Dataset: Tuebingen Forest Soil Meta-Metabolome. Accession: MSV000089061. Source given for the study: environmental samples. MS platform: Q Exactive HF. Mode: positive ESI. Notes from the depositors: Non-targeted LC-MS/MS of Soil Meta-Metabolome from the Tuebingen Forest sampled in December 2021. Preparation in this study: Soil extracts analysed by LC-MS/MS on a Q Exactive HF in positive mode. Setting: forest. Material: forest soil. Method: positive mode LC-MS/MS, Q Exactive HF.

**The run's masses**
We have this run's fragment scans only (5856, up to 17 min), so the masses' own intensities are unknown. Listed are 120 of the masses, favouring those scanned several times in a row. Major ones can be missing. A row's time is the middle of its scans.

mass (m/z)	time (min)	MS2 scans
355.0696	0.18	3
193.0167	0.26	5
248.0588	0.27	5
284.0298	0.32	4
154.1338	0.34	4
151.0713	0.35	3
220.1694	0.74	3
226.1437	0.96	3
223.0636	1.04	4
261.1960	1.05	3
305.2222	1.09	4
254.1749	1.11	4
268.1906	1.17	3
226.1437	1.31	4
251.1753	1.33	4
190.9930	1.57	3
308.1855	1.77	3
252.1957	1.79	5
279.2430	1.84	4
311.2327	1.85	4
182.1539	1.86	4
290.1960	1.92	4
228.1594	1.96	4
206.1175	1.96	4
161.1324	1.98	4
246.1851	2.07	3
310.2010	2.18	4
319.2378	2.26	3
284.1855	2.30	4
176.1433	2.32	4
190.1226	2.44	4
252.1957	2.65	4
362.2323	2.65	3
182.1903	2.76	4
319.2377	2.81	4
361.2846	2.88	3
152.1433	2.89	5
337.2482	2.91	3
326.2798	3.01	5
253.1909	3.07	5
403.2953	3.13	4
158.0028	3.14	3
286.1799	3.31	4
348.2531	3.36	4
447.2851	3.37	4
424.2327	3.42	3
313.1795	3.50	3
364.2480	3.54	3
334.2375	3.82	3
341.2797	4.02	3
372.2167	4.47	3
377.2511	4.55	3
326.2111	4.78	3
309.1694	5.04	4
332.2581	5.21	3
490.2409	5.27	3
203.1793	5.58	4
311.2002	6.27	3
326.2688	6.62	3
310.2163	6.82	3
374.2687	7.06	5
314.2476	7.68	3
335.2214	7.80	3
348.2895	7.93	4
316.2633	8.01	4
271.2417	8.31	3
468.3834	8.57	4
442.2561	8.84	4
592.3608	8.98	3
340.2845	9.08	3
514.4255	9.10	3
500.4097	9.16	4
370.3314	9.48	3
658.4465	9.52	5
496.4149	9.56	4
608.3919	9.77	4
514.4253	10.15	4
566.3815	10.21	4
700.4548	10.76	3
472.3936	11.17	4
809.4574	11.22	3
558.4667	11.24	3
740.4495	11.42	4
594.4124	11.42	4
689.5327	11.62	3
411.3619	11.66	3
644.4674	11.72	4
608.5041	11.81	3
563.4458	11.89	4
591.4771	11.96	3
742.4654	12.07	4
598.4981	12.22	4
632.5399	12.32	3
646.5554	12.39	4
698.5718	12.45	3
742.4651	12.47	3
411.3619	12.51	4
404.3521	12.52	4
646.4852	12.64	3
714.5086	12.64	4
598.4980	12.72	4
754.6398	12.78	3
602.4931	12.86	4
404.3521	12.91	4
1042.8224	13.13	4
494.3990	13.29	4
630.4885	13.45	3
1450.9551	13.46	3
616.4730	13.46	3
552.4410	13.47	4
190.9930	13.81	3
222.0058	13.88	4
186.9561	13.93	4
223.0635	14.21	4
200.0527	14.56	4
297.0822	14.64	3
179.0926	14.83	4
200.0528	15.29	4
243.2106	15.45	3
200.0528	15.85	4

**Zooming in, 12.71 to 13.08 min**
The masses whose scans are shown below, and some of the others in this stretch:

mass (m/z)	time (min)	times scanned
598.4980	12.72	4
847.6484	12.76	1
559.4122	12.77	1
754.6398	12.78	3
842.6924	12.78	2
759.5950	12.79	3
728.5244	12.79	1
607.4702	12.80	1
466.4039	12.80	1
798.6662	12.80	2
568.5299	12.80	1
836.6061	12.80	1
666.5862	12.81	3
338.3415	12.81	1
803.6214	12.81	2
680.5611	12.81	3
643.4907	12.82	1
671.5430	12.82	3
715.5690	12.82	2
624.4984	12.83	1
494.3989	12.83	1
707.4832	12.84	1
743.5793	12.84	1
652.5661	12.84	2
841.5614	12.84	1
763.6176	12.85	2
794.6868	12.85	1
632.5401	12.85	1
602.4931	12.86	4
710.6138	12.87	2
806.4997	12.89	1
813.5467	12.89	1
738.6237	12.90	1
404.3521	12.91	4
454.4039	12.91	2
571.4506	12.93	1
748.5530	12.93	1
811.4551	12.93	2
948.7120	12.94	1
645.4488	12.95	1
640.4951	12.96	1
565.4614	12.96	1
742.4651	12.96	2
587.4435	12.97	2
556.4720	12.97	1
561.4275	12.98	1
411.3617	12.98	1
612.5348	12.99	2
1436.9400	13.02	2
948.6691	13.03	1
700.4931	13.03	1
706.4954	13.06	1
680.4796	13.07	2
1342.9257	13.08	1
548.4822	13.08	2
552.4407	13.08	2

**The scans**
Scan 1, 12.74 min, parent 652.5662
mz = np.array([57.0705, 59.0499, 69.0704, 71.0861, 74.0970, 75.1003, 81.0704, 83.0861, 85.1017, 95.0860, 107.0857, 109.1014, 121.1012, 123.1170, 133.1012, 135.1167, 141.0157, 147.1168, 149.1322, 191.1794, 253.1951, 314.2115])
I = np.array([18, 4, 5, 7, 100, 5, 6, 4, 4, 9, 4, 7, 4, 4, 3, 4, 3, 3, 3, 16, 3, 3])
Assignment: By mass alone: 109.1014 C8H13+, 95.0860 C7H11+, 81.0704 C6H9+. No formula scored well. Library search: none.

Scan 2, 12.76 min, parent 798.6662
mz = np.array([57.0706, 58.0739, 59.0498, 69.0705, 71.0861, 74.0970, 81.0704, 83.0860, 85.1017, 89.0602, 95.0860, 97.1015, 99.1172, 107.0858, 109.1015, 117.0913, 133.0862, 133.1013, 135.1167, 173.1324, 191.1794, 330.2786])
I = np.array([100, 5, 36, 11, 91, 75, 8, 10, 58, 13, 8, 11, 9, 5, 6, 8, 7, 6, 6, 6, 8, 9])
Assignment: By mass alone: 117.0913 C6H13O2+, 109.1015 C8H13+, 107.0858 C8H11+, 99.1172 C7H15+, 97.1015 C7H13+, 95.0860 C7H11+, 89.0602 C4H9O2+, 85.1017 C6H13+, 83.0860 C6H11+, 81.0704 C6H9+. No formula scored well. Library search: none.

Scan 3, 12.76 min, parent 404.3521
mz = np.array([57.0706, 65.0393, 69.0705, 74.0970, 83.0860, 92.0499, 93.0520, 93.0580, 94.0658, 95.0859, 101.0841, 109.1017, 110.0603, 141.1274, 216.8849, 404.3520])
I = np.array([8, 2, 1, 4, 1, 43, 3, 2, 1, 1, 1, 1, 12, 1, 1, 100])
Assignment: Tentatively pyridin-3-ylmethyl icosanoate, CCCCCCCCCCCCCCCCCCCC(=O)OCc1cccnc1 or a related isomer (C26H45NO2, [M+H]+). (p = 0.51). Class: Pyridines and derivatives.
Chance of each structure for C26H45NO2 [M+H]+:
  pyridin-3-ylmethyl icosanoate, CCCCCCCCCCCCCCCCCCCC(=O)OCc1cccnc1 28%
  other 72%
Annotated peaks:
  404.3520 = C26H46NO2+ precursor
  110.0603 = C6H8NO+
  92.0499 = C6H6N+
  74.0970 = C4H12N+
  57.0706 = C4H9+

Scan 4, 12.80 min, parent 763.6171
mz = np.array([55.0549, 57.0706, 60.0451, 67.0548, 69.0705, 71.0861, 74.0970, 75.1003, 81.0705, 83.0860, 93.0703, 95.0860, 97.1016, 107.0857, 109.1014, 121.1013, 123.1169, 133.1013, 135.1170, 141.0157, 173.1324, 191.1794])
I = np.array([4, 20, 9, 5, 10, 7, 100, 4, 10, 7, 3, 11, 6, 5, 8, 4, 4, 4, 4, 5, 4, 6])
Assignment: By mass alone: 109.1014 C8H13+, 97.1016 C7H13+, 95.0860 C7H11+, 83.0860 C6H11+. No formula scored well. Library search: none.

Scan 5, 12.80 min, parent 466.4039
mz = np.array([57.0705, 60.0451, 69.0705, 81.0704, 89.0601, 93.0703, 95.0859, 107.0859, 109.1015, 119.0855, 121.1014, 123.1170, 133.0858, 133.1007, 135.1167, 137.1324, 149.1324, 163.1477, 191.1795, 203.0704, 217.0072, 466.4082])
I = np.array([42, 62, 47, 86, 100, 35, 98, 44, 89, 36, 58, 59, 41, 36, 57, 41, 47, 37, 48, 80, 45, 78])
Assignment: By mass alone: 137.1324 C10H17+, 119.0855 C9H11+, 109.1015 C8H13+, 107.0859 C8H11+, 95.0859 C7H11+, 93.0703 C7H9+, 89.0601 C4H9O2+, 81.0704 C6H9+. Possible markers: 89.0601 (polyethylene glycol unit). No formula scored well. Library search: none.

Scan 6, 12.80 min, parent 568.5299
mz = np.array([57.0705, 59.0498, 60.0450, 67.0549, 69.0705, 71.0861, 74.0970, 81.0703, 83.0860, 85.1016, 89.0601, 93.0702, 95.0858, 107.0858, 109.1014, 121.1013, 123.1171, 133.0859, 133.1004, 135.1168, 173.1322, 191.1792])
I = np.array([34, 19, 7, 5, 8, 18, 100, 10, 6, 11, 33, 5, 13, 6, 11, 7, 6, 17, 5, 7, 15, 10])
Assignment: Tentative composition C35H70NO4+. (p = 0.87).
Annotated peaks:
  191.1792 = C14H23+
  109.1014 = C8H13+
  107.0858 = C8H11+
  95.0858 = C7H11+
  93.0702 = C7H9+
  85.1016 = C6H13+
  83.0860 = C6H11+
  81.0703 = C6H9+
  71.0861 = C5H11+
  69.0705 = C5H9+
  67.0549 = C5H7+
  59.0498 = C3H7O+
  57.0705 = C4H9+

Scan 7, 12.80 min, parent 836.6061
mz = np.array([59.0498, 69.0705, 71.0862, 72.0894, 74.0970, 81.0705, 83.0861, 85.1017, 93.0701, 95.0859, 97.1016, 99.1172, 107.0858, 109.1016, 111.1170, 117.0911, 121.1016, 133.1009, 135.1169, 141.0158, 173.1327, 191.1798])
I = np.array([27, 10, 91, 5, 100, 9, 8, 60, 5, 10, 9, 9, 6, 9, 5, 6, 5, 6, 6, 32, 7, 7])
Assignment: By mass alone: 117.0911 C6H13O2+, 111.1170 C8H15+, 109.1016 C8H13+, 107.0858 C8H11+, 99.1172 C7H15+, 97.1016 C7H13+, 95.0859 C7H11+, 85.1017 C6H13+. No formula scored well. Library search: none.

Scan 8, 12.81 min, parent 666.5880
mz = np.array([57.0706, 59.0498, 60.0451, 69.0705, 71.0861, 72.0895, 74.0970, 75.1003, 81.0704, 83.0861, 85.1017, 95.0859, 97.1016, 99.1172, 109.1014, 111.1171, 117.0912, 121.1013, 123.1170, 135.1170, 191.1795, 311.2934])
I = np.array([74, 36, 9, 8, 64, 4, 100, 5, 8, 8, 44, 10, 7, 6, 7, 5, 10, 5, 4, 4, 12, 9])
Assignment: By mass alone: 117.0912 C6H13O2+, 109.1014 C8H13+, 99.1172 C7H15+, 97.1016 C7H13+, 95.0859 C7H11+, 85.1017 C6H13+, 83.0861 C6H11+, 81.0704 C6H9+. No formula scored well. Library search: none.

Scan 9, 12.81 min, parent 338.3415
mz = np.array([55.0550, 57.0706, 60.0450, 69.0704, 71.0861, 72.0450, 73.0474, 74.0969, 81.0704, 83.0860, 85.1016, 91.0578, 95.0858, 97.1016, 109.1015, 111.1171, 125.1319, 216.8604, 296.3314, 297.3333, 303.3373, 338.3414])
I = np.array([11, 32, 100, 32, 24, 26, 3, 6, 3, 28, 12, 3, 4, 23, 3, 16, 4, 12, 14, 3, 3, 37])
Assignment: C22H44NO+; most likely C22H43NO as [M+H]+. No structure assigned. (p = 0.90).
Chance of each structure for C22H43NO [M+H]+:
  N-[(E,7R,11R)-3,7,11,15-tetramethylhexadec-2-enyl]acetamide, CC(=O)NCC=C(C)CCCC(C)CCCC(C)CCCC(C)C 28%
  CCCCCCCCC=CCCCCCCCCCCNC(C)=O (in silico) 8%
  other 64%
Annotated peaks:
  338.3414 = C22H44NO+ precursor
  296.3314 = C20H42N+
  111.1171 = C8H15+
  97.1016 = C7H13+
  85.1016 = C6H13+
  83.0860 = C6H11+
  74.0969 = C4H12N+
  72.0450 = C3H6NO+
  71.0861 = C5H11+
  69.0704 = C5H9+
  60.0450 = C2H6NO+
  57.0706 = C4H9+
  55.0550 = C4H7+

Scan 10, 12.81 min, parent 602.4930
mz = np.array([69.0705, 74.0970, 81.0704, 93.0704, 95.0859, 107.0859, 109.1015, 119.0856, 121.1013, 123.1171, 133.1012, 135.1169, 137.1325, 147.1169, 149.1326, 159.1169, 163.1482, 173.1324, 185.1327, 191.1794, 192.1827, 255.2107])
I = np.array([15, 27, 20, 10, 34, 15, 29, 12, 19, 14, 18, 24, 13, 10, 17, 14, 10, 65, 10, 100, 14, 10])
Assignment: Ranked ion formulas (unconfirmed): C41H64NO2+ 0.70. If C41H64NO2+: assigned product ions: 255.2107 C19H27+, 191.1794 C14H23+, 163.1482 C12H19+, 137.1325 C10H17+, 119.0856 C9H11+, 109.1015 C8H13+, 107.0859 C8H11+, 95.0859 C7H11+, 93.0704 C7H9+, 81.0704 C6H9+, 69.0705 C5H9+. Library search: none.

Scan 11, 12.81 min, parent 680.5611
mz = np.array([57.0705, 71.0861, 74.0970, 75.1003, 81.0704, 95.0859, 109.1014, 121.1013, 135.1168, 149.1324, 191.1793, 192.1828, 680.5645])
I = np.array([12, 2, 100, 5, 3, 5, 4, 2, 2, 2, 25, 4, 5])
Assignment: Tentative composition C42H75NNaO4+. This ion alone may not settle the call. (p = 0.75).
Annotated peaks:
  680.5645 = C42H75NNaO4+ precursor
  191.1793 = C14H23+
  95.0859 = C7H11+
  74.0970 = C4H12N+
  57.0705 = C4H9+

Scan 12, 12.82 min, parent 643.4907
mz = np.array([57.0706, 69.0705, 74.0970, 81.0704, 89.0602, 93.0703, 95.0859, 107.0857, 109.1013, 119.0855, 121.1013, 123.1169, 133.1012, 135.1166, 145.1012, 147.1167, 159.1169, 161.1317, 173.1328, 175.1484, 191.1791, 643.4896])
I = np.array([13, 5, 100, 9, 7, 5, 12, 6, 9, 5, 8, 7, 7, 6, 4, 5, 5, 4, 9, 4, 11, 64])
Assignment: By mass alone: 109.1013 C8H13+, 107.0857 C8H11+, 95.0859 C7H11+, 89.0602 C4H9O2+, 81.0704 C6H9+, 74.0970 C4H12N+. No formula scored well. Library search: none.

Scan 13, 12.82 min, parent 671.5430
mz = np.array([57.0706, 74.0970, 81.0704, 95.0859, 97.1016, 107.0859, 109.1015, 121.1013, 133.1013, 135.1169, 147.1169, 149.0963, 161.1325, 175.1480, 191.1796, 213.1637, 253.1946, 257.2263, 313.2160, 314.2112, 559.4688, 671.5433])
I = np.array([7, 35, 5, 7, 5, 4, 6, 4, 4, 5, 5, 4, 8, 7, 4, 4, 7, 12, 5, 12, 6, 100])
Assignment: By mass alone: 149.0963 C10H13O+, 109.1015 C8H13+, 107.0859 C8H11+, 97.1016 C7H13+, 95.0859 C7H11+, 81.0704 C6H9+. No formula scored well. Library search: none.

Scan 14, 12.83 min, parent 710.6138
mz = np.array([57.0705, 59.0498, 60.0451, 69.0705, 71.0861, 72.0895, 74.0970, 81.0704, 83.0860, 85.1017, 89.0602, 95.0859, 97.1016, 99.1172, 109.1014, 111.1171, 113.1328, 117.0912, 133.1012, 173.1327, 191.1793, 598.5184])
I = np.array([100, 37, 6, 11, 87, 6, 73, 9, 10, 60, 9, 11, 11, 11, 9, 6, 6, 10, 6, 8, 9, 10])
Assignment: Tentative composition C39H84NO9+. (p = 0.59).
Annotated peaks:
  191.1793 = C14H23+
  117.0912 = C6H13O2+
  113.1328 = C8H17+
  111.1171 = C8H15+
  109.1014 = C8H13+
  99.1172 = C7H15+
  97.1016 = C7H13+
  95.0859 = C7H11+
  85.1017 = C6H13+
  83.0860 = C6H11+
  81.0704 = C6H9+
  71.0861 = C5H11+
  69.0705 = C5H9+
  59.0498 = C3H7O+
  57.0705 = C4H9+

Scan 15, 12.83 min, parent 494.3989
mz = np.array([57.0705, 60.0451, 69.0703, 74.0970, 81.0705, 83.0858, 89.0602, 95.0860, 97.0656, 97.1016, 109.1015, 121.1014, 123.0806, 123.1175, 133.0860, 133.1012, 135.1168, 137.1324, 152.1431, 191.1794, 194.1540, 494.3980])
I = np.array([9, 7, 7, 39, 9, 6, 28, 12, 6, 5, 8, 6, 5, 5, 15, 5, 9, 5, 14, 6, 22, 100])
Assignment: By mass alone: 152.1431 C10H18N+, 137.1324 C10H17+, 123.0806 C8H11O+, 109.1015 C8H13+, 97.1016 C7H13+, 95.0860 C7H11+, 89.0602 C4H9O2+, 83.0858 C6H11+, 69.0703 C5H9+. Possible markers: 89.0602 (polyethylene glycol unit). No formula scored well. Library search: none.

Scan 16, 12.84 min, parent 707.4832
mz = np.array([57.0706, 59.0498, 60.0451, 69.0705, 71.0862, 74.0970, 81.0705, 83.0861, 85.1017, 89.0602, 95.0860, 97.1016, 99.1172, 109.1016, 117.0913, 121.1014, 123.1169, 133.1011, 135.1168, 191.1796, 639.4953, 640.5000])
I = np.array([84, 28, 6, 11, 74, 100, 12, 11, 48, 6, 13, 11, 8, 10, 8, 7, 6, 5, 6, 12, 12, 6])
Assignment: By mass alone: 117.0913 C6H13O2+, 109.1016 C8H13+, 99.1172 C7H15+, 97.1016 C7H13+, 95.0860 C7H11+, 89.0602 C4H9O2+, 85.1017 C6H13+, 83.0861 C6H11+. No formula scored well. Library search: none.

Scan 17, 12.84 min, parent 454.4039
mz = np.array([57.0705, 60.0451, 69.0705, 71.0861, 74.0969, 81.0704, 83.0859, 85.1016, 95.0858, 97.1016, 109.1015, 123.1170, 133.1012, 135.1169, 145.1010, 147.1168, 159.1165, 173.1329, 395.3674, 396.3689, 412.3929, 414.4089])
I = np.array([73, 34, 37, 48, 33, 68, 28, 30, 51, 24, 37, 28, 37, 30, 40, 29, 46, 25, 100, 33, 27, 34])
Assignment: Neutral losses: C2H2O to 412.3929. By mass alone: 109.1015 C8H13+, 97.1016 C7H13+, 95.0858 C7H11+, 85.1016 C6H13+, 83.0859 C6H11+, 74.0969 C4H12N+. No formula scored well. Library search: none.

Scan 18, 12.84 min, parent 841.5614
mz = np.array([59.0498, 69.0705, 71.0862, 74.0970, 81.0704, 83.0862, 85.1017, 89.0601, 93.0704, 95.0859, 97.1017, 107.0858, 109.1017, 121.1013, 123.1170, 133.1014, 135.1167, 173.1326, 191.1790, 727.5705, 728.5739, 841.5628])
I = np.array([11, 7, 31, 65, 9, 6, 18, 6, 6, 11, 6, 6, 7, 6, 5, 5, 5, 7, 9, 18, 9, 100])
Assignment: By mass alone: 109.1017 C8H13+, 107.0858 C8H11+, 97.1017 C7H13+, 95.0859 C7H11+, 93.0704 C7H9+, 89.0601 C4H9O2+, 85.1017 C6H13+, 81.0704 C6H9+. No formula scored well. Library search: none.

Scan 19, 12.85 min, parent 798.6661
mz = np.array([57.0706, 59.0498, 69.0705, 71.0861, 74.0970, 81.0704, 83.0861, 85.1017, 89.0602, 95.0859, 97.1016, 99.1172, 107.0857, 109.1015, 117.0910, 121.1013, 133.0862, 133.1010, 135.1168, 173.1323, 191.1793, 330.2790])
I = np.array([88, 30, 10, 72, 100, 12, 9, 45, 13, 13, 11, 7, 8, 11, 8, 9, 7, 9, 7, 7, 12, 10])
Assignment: By mass alone: 117.0910 C6H13O2+, 109.1015 C8H13+, 107.0857 C8H11+, 99.1172 C7H15+, 97.1016 C7H13+, 95.0859 C7H11+, 89.0602 C4H9O2+, 85.1017 C6H13+, 83.0861 C6H11+, 81.0704 C6H9+. No formula scored well. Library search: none.

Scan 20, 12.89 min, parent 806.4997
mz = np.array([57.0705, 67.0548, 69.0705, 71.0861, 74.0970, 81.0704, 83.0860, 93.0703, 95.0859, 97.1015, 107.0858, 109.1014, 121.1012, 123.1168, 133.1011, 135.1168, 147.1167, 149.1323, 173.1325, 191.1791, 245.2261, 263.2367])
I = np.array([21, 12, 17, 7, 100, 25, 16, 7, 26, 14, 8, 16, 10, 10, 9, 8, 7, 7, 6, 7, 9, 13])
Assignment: By mass alone: 109.1014 C8H13+, 107.0858 C8H11+, 97.1015 C7H13+, 95.0859 C7H11+, 93.0703 C7H9+, 83.0860 C6H11+, 81.0704 C6H9+, 74.0970 C4H12N+, 71.0861 C5H11+. No formula scored well. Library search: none.

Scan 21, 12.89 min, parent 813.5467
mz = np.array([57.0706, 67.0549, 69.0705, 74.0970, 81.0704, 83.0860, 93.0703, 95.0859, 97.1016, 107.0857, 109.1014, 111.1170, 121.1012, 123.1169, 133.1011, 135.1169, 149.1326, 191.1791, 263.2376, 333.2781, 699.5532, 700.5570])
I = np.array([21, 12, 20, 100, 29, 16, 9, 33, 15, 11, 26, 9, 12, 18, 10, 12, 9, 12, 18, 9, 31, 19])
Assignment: By mass alone: 111.1170 C8H15+, 109.1014 C8H13+, 107.0857 C8H11+, 97.1016 C7H13+, 95.0859 C7H11+, 93.0703 C7H9+, 83.0860 C6H11+, 81.0704 C6H9+. No formula scored well. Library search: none.

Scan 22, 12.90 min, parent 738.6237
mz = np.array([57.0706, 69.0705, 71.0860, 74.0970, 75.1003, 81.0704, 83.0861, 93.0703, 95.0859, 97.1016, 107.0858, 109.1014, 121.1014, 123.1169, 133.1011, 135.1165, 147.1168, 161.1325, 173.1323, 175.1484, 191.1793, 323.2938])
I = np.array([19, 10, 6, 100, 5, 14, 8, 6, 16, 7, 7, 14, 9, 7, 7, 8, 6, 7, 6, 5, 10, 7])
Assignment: By mass alone: 109.1014 C8H13+, 107.0858 C8H11+, 97.1016 C7H13+, 95.0859 C7H11+, 93.0703 C7H9+, 83.0861 C6H11+, 81.0704 C6H9+, 71.0860 C5H11+. No formula scored well. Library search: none.

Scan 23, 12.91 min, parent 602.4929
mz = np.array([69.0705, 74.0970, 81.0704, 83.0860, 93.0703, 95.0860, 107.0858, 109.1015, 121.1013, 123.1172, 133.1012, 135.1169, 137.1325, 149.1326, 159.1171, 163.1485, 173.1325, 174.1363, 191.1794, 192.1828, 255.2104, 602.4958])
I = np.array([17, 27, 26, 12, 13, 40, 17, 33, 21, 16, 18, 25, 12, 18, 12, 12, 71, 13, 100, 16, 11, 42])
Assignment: Ranked ion formulas (unconfirmed): C41H64NO2+ 0.71. If C41H64NO2+: fragment formulas: 255.2104 C19H27+, 191.1794 C14H23+, 163.1485 C12H19+, 137.1325 C10H17+, 109.1015 C8H13+, 107.0858 C8H11+, 95.0860 C7H11+, 93.0703 C7H9+, 83.0860 C6H11+, 81.0704 C6H9+, 69.0705 C5H9+. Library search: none.

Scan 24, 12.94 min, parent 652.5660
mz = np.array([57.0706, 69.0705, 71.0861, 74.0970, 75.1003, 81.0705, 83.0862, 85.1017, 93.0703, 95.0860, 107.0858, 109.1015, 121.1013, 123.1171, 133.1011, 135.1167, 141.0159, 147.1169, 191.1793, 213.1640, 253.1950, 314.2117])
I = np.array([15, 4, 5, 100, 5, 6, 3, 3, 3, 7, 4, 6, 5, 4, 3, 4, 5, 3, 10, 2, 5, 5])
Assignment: By mass alone: 109.1015 C8H13+, 95.0860 C7H11+. No formula scored well. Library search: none.

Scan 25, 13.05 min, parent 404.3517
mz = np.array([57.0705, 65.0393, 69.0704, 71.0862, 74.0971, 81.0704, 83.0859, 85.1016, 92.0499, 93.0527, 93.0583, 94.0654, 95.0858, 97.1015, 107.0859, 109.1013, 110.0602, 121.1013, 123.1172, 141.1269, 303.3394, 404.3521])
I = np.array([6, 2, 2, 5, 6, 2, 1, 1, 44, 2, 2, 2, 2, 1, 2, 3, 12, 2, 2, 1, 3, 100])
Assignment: Tentatively pyridin-3-ylmethyl icosanoate, CCCCCCCCCCCCCCCCCCCC(=O)OCc1cccnc1 or a related isomer (C26H45NO2, [M+H]+). (p = 0.50).
Chance of each structure for C26H45NO2 [M+H]+:
  pyridin-3-ylmethyl icosanoate, CCCCCCCCCCCCCCCCCCCC(=O)OCc1cccnc1 28%
  other 72%
Annotated peaks:
  404.3521 = C26H46NO2+ precursor
  110.0602 = C6H8NO+
  109.1013 = C8H13+
  107.0859 = C8H11+
  95.0858 = C7H11+
  94.0654 = C6H8N+
  92.0499 = C6H6N+
  74.0971 = C4H12N+
  71.0862 = C5H11+
  69.0704 = C5H9+
  65.0393 = C5H5+
  57.0705 = C4H9+

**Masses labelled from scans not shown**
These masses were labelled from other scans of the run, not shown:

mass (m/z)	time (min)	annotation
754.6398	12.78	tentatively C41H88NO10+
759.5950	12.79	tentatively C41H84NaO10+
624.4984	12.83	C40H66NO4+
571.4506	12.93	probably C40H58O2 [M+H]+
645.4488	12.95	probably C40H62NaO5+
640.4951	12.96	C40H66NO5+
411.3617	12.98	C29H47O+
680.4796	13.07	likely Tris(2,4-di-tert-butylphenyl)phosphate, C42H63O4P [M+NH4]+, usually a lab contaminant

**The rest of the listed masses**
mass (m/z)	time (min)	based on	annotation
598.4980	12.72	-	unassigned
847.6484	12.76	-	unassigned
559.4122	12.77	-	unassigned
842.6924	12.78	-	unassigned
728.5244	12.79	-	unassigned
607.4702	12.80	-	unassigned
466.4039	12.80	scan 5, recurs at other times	unassigned (perhaps background, or a peak's tail)
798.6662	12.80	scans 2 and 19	unassigned
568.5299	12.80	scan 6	tentatively C35H70NO4+
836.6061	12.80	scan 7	unassigned
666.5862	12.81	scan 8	unassigned
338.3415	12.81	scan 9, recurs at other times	probably C22H43NO [M+H]+ (perhaps background, or a peak's tail)
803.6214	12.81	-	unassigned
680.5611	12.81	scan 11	tentatively C42H75NNaO4+
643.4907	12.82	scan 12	unassigned
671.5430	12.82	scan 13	unassigned
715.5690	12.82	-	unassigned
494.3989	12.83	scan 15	unassigned
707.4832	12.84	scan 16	unassigned
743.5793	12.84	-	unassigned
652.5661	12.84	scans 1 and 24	unassigned
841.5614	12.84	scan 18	unassigned
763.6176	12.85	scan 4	unassigned
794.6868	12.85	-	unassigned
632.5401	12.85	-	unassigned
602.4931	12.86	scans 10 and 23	unassigned
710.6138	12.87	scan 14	tentatively C39H84NO9+
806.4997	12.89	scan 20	unassigned
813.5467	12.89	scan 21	unassigned
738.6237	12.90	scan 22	unassigned
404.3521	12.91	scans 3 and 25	tentatively pyridin-3-ylmethyl icosanoate or an isomer, C26H45NO2 [M+H]+
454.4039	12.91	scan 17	unassigned
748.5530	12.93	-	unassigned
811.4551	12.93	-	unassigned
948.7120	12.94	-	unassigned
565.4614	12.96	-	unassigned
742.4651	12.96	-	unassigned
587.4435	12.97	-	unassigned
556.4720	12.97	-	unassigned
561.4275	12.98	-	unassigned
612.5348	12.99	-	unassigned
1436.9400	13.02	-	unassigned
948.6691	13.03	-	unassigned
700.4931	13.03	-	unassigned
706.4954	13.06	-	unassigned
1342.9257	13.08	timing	probably [2M+NH4]+ of the molecule that gives 680.4796 (likely Tris(2,4-di-tert-butylphenyl)phosphate), usually a lab contaminant
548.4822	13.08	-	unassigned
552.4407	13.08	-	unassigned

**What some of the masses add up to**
- At 13.07 min, 2 masses probably come from one molecule, likely Tris(2,4-di-tert-butylphenyl)phosphate (C42H63O4P), usually a lab contaminant: 680.4796 [M+NH4]+ and 1342.9257 [2M+NH4]+.